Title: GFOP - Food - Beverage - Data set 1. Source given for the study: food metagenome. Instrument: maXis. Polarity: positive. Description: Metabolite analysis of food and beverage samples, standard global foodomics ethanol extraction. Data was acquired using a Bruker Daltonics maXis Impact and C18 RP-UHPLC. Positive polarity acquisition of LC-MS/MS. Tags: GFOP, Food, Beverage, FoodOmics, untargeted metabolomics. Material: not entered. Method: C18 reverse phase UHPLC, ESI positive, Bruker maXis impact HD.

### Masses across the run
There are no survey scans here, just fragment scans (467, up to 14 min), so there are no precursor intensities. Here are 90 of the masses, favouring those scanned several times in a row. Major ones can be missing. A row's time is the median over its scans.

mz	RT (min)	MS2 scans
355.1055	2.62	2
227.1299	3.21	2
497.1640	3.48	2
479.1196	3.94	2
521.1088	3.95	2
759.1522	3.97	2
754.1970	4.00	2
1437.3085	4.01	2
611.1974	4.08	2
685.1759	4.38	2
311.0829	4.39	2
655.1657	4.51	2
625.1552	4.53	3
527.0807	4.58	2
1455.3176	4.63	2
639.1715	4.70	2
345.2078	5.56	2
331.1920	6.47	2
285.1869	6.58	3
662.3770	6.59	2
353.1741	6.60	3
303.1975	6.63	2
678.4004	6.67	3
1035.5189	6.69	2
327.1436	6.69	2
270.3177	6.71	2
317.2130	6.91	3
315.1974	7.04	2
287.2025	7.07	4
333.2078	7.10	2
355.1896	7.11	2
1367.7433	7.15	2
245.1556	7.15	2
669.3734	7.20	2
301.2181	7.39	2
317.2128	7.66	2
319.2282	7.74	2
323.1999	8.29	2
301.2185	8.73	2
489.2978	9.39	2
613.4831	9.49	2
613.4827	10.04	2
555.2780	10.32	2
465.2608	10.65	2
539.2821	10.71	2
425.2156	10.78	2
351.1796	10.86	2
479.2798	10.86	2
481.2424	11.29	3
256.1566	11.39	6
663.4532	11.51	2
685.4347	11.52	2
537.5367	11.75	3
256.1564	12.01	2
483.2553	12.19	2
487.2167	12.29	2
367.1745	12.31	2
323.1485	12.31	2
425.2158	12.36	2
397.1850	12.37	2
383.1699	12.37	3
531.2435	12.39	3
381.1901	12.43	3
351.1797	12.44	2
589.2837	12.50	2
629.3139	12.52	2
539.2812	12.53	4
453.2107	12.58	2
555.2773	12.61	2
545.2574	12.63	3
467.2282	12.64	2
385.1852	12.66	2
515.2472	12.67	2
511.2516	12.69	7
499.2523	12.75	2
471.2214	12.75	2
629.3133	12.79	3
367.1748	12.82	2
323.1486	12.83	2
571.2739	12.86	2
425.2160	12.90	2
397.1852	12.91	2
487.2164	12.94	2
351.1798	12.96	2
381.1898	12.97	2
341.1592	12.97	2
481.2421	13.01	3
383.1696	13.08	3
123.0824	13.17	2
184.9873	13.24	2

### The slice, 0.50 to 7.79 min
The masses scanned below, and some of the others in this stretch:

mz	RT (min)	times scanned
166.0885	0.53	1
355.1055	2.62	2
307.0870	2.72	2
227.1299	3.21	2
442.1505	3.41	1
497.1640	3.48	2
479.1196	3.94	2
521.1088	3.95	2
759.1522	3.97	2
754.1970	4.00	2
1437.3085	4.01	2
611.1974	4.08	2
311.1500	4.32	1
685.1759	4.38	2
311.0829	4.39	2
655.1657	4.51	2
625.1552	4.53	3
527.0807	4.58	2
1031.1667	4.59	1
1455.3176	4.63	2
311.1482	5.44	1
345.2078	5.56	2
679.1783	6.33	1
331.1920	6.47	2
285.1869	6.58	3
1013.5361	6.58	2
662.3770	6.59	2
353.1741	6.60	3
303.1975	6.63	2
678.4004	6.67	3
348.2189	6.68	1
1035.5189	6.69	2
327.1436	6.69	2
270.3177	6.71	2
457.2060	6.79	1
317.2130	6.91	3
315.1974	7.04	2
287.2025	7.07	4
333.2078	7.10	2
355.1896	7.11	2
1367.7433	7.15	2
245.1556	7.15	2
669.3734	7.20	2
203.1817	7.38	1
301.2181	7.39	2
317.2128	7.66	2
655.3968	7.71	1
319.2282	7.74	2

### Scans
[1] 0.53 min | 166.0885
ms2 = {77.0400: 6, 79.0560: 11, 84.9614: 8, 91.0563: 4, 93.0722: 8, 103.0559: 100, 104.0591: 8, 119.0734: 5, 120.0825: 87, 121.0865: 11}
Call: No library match. Formula: undetermined. Small ions: 120.0825 C8H10N+, 103.0559 C8H7+, 79.0560 C6H7+, 77.0400 C6H5+. Possible markers: 120.0825 (phenylalanine immonium).

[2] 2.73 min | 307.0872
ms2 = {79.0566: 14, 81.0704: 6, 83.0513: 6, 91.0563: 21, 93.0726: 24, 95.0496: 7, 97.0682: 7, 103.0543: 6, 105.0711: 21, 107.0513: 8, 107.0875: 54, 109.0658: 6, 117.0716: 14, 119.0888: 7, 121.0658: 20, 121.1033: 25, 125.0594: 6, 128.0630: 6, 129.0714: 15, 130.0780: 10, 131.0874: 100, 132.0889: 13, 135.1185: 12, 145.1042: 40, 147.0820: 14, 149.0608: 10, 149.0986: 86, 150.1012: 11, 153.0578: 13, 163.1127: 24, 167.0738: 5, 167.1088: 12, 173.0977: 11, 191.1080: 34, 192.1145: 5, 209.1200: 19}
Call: C12H19O7S+; most likely C12H18O7S as [M+H]+. No structure assigned. (p = 0.89).
Peak assignments:
  81.0704: C6H9+
  95.0496: C6H7O+
  103.0543: C8H7+
  105.0711: C8H9+
  107.0875: C8H11+
  109.0658: C7H9O+
  117.0716: C9H9+
  121.0658: C8H9O+
  121.1033: C9H13+
  129.0714: C10H9+
  130.0780: C10H10+•
  131.0874: C10H11+
  135.1185: C10H15+
  147.0820: C10H11O+
  149.0608: C9H9O2+
  149.0986: C10H13O+
  163.1127: C11H15O+
  167.1088: C10H15O2+
  209.1200: C12H17O3+ (H2O4S lost)
Ranked candidates for C12H18O7S [M+H]+:
  Sulfo jasmonate, O=C(O)CC1CCC(=O)C1CC=CCCOS(=O)(=O)O (30%)
  CC(C=CCC1C(=O)CCC1CC(=O)O)OS(=O)(=O)O (13%)
  not listed (57%)

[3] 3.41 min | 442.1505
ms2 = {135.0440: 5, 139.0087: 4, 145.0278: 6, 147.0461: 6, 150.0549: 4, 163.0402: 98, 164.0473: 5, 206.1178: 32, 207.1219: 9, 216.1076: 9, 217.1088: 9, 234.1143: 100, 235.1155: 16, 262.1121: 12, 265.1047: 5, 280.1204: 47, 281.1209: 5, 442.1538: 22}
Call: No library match. Ranked ion formulas (unconfirmed): C18H29NNaO8S+ 0.12.

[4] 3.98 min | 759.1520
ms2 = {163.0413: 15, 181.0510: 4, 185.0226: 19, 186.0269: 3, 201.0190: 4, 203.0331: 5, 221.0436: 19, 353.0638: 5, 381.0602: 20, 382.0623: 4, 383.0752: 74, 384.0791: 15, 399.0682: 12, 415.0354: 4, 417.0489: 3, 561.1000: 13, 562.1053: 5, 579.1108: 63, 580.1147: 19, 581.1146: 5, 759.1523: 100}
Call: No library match. Ranked ion formulas (unconfirmed): C33H31N2O19+ 0.72; C36H32NaO17+ 0.26. If C33H31N2O19+: assigned ions: 579.1108 C31H19N2O10+, 561.1000 C31H17N2O9+, 221.0436 C6H9N2O7+, 203.0331 C6H7N2O6+, 181.0510 C9H9O4+, 163.0413 C9H7O3+.

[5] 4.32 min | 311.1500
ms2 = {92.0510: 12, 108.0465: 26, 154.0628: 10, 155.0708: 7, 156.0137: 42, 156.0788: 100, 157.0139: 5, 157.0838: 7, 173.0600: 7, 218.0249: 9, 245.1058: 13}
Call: Best ion formula, uncertain: C16H23O6+. A better scan would help confirm this. (p = 0.86).
Peak assignments:
  157.0139: C6H5O5+
  245.1058: C11H17O6+ (C5H6 lost)

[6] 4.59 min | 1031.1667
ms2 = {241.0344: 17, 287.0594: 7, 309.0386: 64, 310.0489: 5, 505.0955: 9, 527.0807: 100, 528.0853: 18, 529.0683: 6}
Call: The ion is C46H40NaO26+. Another ion of the same compound would help confirm this. Some main peaks are unassigned, so the spectrum may be mixed.

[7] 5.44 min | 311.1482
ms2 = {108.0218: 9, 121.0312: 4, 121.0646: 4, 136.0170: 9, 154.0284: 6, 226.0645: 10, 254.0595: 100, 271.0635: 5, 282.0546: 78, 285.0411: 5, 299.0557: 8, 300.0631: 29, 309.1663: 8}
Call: Best ion formula, uncertain: C14H24NaO6+. The call may need more than this one scan. Some main peaks are unassigned, so the spectrum may be mixed.

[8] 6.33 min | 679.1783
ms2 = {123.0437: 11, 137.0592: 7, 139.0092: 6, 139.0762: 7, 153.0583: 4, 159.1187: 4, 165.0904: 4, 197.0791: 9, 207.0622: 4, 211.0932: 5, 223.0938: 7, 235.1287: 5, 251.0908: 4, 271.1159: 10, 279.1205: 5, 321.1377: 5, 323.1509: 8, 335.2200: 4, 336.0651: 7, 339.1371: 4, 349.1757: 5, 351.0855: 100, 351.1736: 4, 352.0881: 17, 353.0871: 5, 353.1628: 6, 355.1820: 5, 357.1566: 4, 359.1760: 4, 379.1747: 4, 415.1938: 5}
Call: Best ion formula, uncertain: C36H32NaO12+. (p = 0.55).
Peak assignments:
  139.0762: C8H11O2+
  159.1187: C12H15+
  165.0904: C8H14NaO2+
  251.0908: C11H16NaO5+
  271.1159: C20H15O+
  279.1205: C22H15+
  321.1377: C17H21O6+
  339.1371: C22H20NaO2+
  351.1736: C24H24NaO+

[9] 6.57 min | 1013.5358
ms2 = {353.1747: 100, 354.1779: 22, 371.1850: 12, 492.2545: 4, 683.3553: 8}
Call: A weak lead: LPG 18:3, C24H43O9P, [2M+H]+. Another ion of the same compound would help confirm this. (p = 0.56).
Peak assignments:
  353.1747: C15H30O7P+

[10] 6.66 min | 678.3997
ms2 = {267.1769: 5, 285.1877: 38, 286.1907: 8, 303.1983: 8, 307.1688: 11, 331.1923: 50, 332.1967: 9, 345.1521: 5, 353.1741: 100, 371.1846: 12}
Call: Best ion formula, uncertain: C40H56NO8+. Another ion of the same compound would help confirm this.

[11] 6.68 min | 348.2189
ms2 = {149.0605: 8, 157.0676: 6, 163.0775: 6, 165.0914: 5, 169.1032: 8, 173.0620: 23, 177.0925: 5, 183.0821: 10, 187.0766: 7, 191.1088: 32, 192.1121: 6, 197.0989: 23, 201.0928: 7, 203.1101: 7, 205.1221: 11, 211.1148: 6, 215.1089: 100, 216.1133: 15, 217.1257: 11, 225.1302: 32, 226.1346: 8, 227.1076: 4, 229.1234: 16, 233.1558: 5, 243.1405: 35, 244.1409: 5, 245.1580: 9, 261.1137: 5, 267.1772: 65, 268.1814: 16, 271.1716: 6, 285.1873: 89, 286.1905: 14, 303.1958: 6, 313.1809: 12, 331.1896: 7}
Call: [M+NH4]+ of C20H26O4; probably Carnosol, CC(C)c1cc2c(c(O)c1O)C13CCCC(C)(C)C1CC2OC3=O or a near isomer. (p = 0.80).
Peak assignments:
  149.0605: C9H9O2+
  163.0775: C10H11O2+
  169.1032: C13H13+
  173.0620: C11H9O2+
  177.0925: C11H13O2+
  183.0821: C13H11O+
  187.0766: C12H11O2+
  191.1088: C12H15O2+
  201.0928: C13H13O2+
  215.1089: C14H15O2+
  217.1257: C14H17O2+
  229.1234: C15H17O2+
  233.1558: C15H21O2+
  243.1405: C16H19O2+
  261.1137: C15H17O4+ (C5H13N lost)
  267.1772: C19H23O+
  271.1716: C18H23O2+ (C2H7NO2 lost)
  285.1873: C19H25O2+ (CH5NO2 lost)
  313.1809: C20H25O3+ (H2O + NH3 lost)
Ranked candidates for C20H26O4 [M+NH4]+:
  Carnosol, CC(C)c1cc2c(c(O)c1O)C13CCCC(C)(C)C1CC2OC3=O (49%)
  CC(C)c1cc(O)c2c(c1O)C1CC3C(C)(C)CCCC23C(=O)O1 (12%)
  CC(C)c1c(O)cc2c(c1O)C1CC3C(C)(C)CCCC23C(=O)O1 (5%)
  not listed (34%)

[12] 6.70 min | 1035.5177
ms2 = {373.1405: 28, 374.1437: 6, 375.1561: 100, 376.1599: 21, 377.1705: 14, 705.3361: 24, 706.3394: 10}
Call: A weak lead: LPG 18:3, C24H43O9P, [2M+Na]+. Another ion of the same compound would help confirm this. (p = 0.54)

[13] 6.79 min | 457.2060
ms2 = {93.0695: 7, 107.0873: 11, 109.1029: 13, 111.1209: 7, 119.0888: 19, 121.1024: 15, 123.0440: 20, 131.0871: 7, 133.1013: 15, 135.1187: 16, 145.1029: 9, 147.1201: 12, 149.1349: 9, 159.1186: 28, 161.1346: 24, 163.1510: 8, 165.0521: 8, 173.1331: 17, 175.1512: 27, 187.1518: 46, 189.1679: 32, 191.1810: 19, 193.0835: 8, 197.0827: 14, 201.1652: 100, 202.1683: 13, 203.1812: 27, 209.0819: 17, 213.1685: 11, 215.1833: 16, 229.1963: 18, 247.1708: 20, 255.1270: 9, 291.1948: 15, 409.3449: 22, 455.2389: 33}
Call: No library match. Formula: undetermined. Precursor loses C12H20O10 to 133.1013. Small ions: 161.1346 C12H17+, 159.1186 C12H15+, 149.1349 C11H17+, 145.1029 C11H13+, 135.1187 C10H15+, 131.0871 C10H11+, 121.1024 C9H13+, 109.1029 C8H13+, 107.0873 C8H11+.

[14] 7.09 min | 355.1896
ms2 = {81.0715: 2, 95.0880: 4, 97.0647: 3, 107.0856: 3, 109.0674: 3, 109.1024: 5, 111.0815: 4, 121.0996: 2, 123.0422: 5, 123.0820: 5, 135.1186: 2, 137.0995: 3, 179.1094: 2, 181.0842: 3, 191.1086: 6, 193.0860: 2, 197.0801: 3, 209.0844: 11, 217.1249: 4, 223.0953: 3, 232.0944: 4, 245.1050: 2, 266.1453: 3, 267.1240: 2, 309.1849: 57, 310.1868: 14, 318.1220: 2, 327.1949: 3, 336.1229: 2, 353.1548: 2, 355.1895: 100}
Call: [M+Na]+ of C20H28O4; probably Carnosic acid, CC(C)c1cc2c(c(O)c1O)C1(C(=O)O)CCCC(C)(C)C1CC2 or a near isomer. Another ion of the same compound would help confirm this. (p = 0.77).
Peak assignments:
  81.0715: C6H9+
  107.0856: C8H11+
  109.1024: C8H13+
  111.0815: C7H11O+
  123.0820: C8H11O+
  135.1186: C10H15+
  179.1094: C11H15O2+
  181.0842: C8H14NaO3+
  191.1086: C12H15O2+
  193.0860: C9H14NaO3+
  217.1249: C14H17O2+
  223.0953: C10H16NaO4+
  309.1849: C19H26NaO2+ (CH2O2 lost)
  327.1949: C19H28NaO3+ (CO lost)
  355.1895: C20H28NaO4+ precursor

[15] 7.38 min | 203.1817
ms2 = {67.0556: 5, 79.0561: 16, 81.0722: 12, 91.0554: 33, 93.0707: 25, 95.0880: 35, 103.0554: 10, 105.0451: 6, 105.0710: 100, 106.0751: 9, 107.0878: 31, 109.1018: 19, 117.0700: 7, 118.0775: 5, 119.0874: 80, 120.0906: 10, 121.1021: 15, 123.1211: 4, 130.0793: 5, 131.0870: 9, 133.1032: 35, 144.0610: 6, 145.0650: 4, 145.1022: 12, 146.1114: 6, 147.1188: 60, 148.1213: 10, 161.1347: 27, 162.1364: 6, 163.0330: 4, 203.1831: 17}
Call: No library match. Formula: undetermined. Small ions: 161.1347 C12H17+, 147.1188 C11H15+, 145.1022 C11H13+, 133.1032 C10H13+, 131.0870 C10H11+, 121.1021 C9H13+, 119.0874 C9H11+, 109.1018 C8H13+, 105.0710 C8H9+, 103.0554 C8H7+, 93.0707 C7H9+, 91.0554 C7H7+, 79.0561 C6H7+. Possible markers: 91.0554 (benzyl or tropylium).

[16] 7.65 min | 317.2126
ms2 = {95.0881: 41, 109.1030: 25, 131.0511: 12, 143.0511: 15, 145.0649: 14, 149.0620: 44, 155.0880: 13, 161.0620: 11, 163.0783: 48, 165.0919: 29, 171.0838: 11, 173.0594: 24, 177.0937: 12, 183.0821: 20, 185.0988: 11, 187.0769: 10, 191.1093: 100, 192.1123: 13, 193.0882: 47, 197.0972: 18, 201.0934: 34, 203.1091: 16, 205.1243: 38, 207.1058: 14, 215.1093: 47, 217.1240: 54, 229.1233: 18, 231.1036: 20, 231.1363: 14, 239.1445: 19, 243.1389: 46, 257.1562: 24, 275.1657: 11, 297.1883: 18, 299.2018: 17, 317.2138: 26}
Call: C20H29O3+; most likely C20H28O3 as [M+H]+. No structure assigned. (p = 0.78).
Peak assignments:
  109.1030: C8H13+
  131.0511: C9H7O+
  143.0511: C10H7O+
  149.0620: C9H9O2+
  155.0880: C12H11+
  161.0620: C10H9O2+
  165.0919: C10H13O2+
  177.0937: C11H13O2+
  185.0988: C13H13O+
  187.0769: C12H11O2+
  191.1093: C12H15O2+
  193.0882: C11H13O3+
  201.0934: C13H13O2+
  203.1091: C13H15O2+
  205.1243: C13H17O2+
  215.1093: C14H15O2+
  217.1240: C14H17O2+
  229.1233: C15H17O2+ (C5H12O lost)
  231.1036: C14H15O3+ (C6H14 lost)
  239.1445: C17H19O+
  243.1389: C16H19O2+ (C4H10O lost)
  257.1562: C17H21O2+ (C3H8O lost)
  275.1657: C17H23O3+ (C3H6 lost)
  299.2018: C20H27O2+ (H2O lost)
  317.2138: C20H29O3+ precursor
Ranked candidates for C20H28O3 [M+H]+:
  11-Hydroxysugiol, CC(C)c1cc2c(c(O)c1O)C1(C)CCCC(C)(C)C1CC2=O (15%)
  CC(C)c1cc2c(c(O)c1O)C1(C)CCCC(C)(C)C1C(=O)C2 (5%)
  20-deoxocarnosol, CC(C)c1cc2c(c(O)c1O)C13CCCC(C)(C)C1CC2OC3 (5%)
  CC(C)c1cc2c(c(O)c1O)CCC1C(C)(C)CC(=O)CC21C (5%)
  Rosmaridiphenol, CC(C)c1cc2c(c(O)c1O)C(=O)C1CCCC(C)(C)C1CC2 (4%)
  not listed (66%)

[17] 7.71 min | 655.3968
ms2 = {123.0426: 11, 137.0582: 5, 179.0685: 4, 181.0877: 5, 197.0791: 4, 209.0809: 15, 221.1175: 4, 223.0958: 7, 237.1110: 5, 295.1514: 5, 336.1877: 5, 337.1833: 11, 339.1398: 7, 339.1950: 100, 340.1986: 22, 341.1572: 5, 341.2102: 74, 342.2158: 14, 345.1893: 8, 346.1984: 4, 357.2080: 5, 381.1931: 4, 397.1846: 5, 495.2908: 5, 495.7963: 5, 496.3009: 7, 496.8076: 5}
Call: Appears at about the same time as scan 16, and the two masses fit one molecule, C20H28O3, as [M+H]+ there and [2M+Na]+ here. The ion is then C40H56NaO6+.
Peak assignments:
  181.0877: C10H13O3+
  221.1175: C11H18NaO3+
  223.0958: C10H16NaO4+
  295.1514: C23H19+
  337.1833: C22H25O3+
  339.1950: C20H28NaO3+
  341.1572: C24H21O2+
  341.2102: C20H30NaO3+
  345.1893: C24H25O2+
  495.2908: C32H40NaO3+

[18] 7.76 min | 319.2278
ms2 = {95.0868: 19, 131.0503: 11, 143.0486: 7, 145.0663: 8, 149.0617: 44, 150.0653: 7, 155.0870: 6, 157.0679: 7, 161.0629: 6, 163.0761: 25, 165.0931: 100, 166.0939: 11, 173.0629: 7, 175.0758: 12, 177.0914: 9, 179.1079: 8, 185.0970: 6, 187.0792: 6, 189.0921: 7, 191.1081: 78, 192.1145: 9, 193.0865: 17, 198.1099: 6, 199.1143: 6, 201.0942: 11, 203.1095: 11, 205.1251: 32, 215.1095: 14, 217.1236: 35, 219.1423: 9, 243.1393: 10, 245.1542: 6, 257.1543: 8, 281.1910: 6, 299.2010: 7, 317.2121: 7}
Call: C20H31O3+; most likely C20H30O3 as [M+H]+. No structure assigned. (p = 0.71). Class: Prenol lipids.
Peak assignments:
  95.0868: C7H11+
  131.0503: C9H7O+
  145.0663: C10H9O+
  149.0617: C9H9O2+
  155.0870: C12H11+
  163.0761: C10H11O2+
  165.0931: C10H13O2+
  179.1079: C11H15O2+
  189.0921: C12H13O2+
  191.1081: C12H15O2+
  203.1095: C13H15O2+
  205.1251: C13H17O2+
  217.1236: C14H17O2+

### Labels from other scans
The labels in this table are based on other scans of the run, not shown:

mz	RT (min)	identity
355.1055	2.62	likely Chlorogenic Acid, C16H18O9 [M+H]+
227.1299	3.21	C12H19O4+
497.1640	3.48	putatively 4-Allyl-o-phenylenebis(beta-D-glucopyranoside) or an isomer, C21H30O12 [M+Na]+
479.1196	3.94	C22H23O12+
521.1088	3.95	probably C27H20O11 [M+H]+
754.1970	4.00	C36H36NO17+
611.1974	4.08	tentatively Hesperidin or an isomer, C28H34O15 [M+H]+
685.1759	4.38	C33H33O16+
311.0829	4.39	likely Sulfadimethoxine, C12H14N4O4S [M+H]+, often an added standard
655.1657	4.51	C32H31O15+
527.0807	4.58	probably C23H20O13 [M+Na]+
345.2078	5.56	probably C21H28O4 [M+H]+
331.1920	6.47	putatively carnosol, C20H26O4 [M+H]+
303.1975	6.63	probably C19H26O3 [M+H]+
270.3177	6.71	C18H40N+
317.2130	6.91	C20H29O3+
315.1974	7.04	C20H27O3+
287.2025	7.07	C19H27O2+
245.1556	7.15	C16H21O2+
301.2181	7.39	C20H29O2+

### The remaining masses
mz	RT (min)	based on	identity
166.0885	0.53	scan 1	not assigned
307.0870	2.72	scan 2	probably C12H18O7S [M+H]+
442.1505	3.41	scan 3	not assigned
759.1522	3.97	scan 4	not assigned
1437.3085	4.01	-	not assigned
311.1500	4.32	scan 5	tentatively C16H23O6+
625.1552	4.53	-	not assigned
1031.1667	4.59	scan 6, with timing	probably [2M+Na]+ of the molecule that gives 527.0807 (C23H20O13)
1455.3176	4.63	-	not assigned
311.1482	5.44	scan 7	tentatively C14H24NaO6+ (the spectrum may be mixed)
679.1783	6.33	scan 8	tentatively C36H32NaO12+
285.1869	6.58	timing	probably [M+H-H2O]+ of the molecule that gives 303.1975 (C19H26O3)
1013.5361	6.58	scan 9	tentatively LPG 18:3, C24H43O9P [2M+H]+
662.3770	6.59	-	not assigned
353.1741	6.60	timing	probably [M+Na]+ of the molecule that gives 348.2189 (likely Carnosol or an isomer)
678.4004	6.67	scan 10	tentatively C40H56NO8+
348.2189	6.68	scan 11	likely Carnosol or an isomer, C20H26O4 [M+NH4]+
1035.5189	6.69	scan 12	tentatively LPG 18:3, C24H43O9P [2M+Na]+
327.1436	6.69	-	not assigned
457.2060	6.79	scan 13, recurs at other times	not assigned (perhaps background, or a peak's tail)
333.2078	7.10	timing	probably [M+H]+ of the molecule that gives 355.1896 (likely Carnosic acid or an isomer)
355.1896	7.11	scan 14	likely Carnosic acid or an isomer, C20H28O4 [M+Na]+
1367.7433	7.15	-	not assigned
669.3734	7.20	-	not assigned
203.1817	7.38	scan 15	not assigned
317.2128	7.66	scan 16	probably C20H28O3 [M+H]+
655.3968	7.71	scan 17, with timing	probably [2M+Na]+ of the molecule that gives 317.2128 (C20H28O3)
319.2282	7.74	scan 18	probably C20H30O3 [M+H]+

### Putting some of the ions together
- At 4.58 min, 2 masses probably come from one molecule, C23H20O13: 527.0807 [M+Na]+ and 1031.1667 [2M+Na]+.
- At 6.63 min, 2 masses probably come from one molecule, C19H26O3: 303.1975 [M+H]+ and 285.1869 [M+H-H2O]+.
- At 6.68 min, 2 masses probably come from one molecule, likely Carnosol or an isomer (C20H26O4): 348.2189 [M+NH4]+ and 353.1741 [M+Na]+.
- At 7.11 min, 2 masses probably come from one molecule, likely Carnosic acid or an isomer (C20H28O4): 355.1896 [M+Na]+ and 333.2078 [M+H]+.
- At 7.66 min, 2 masses probably come from one molecule, C20H28O3: 317.2128 [M+H]+ and 655.3968 [2M+Na]+.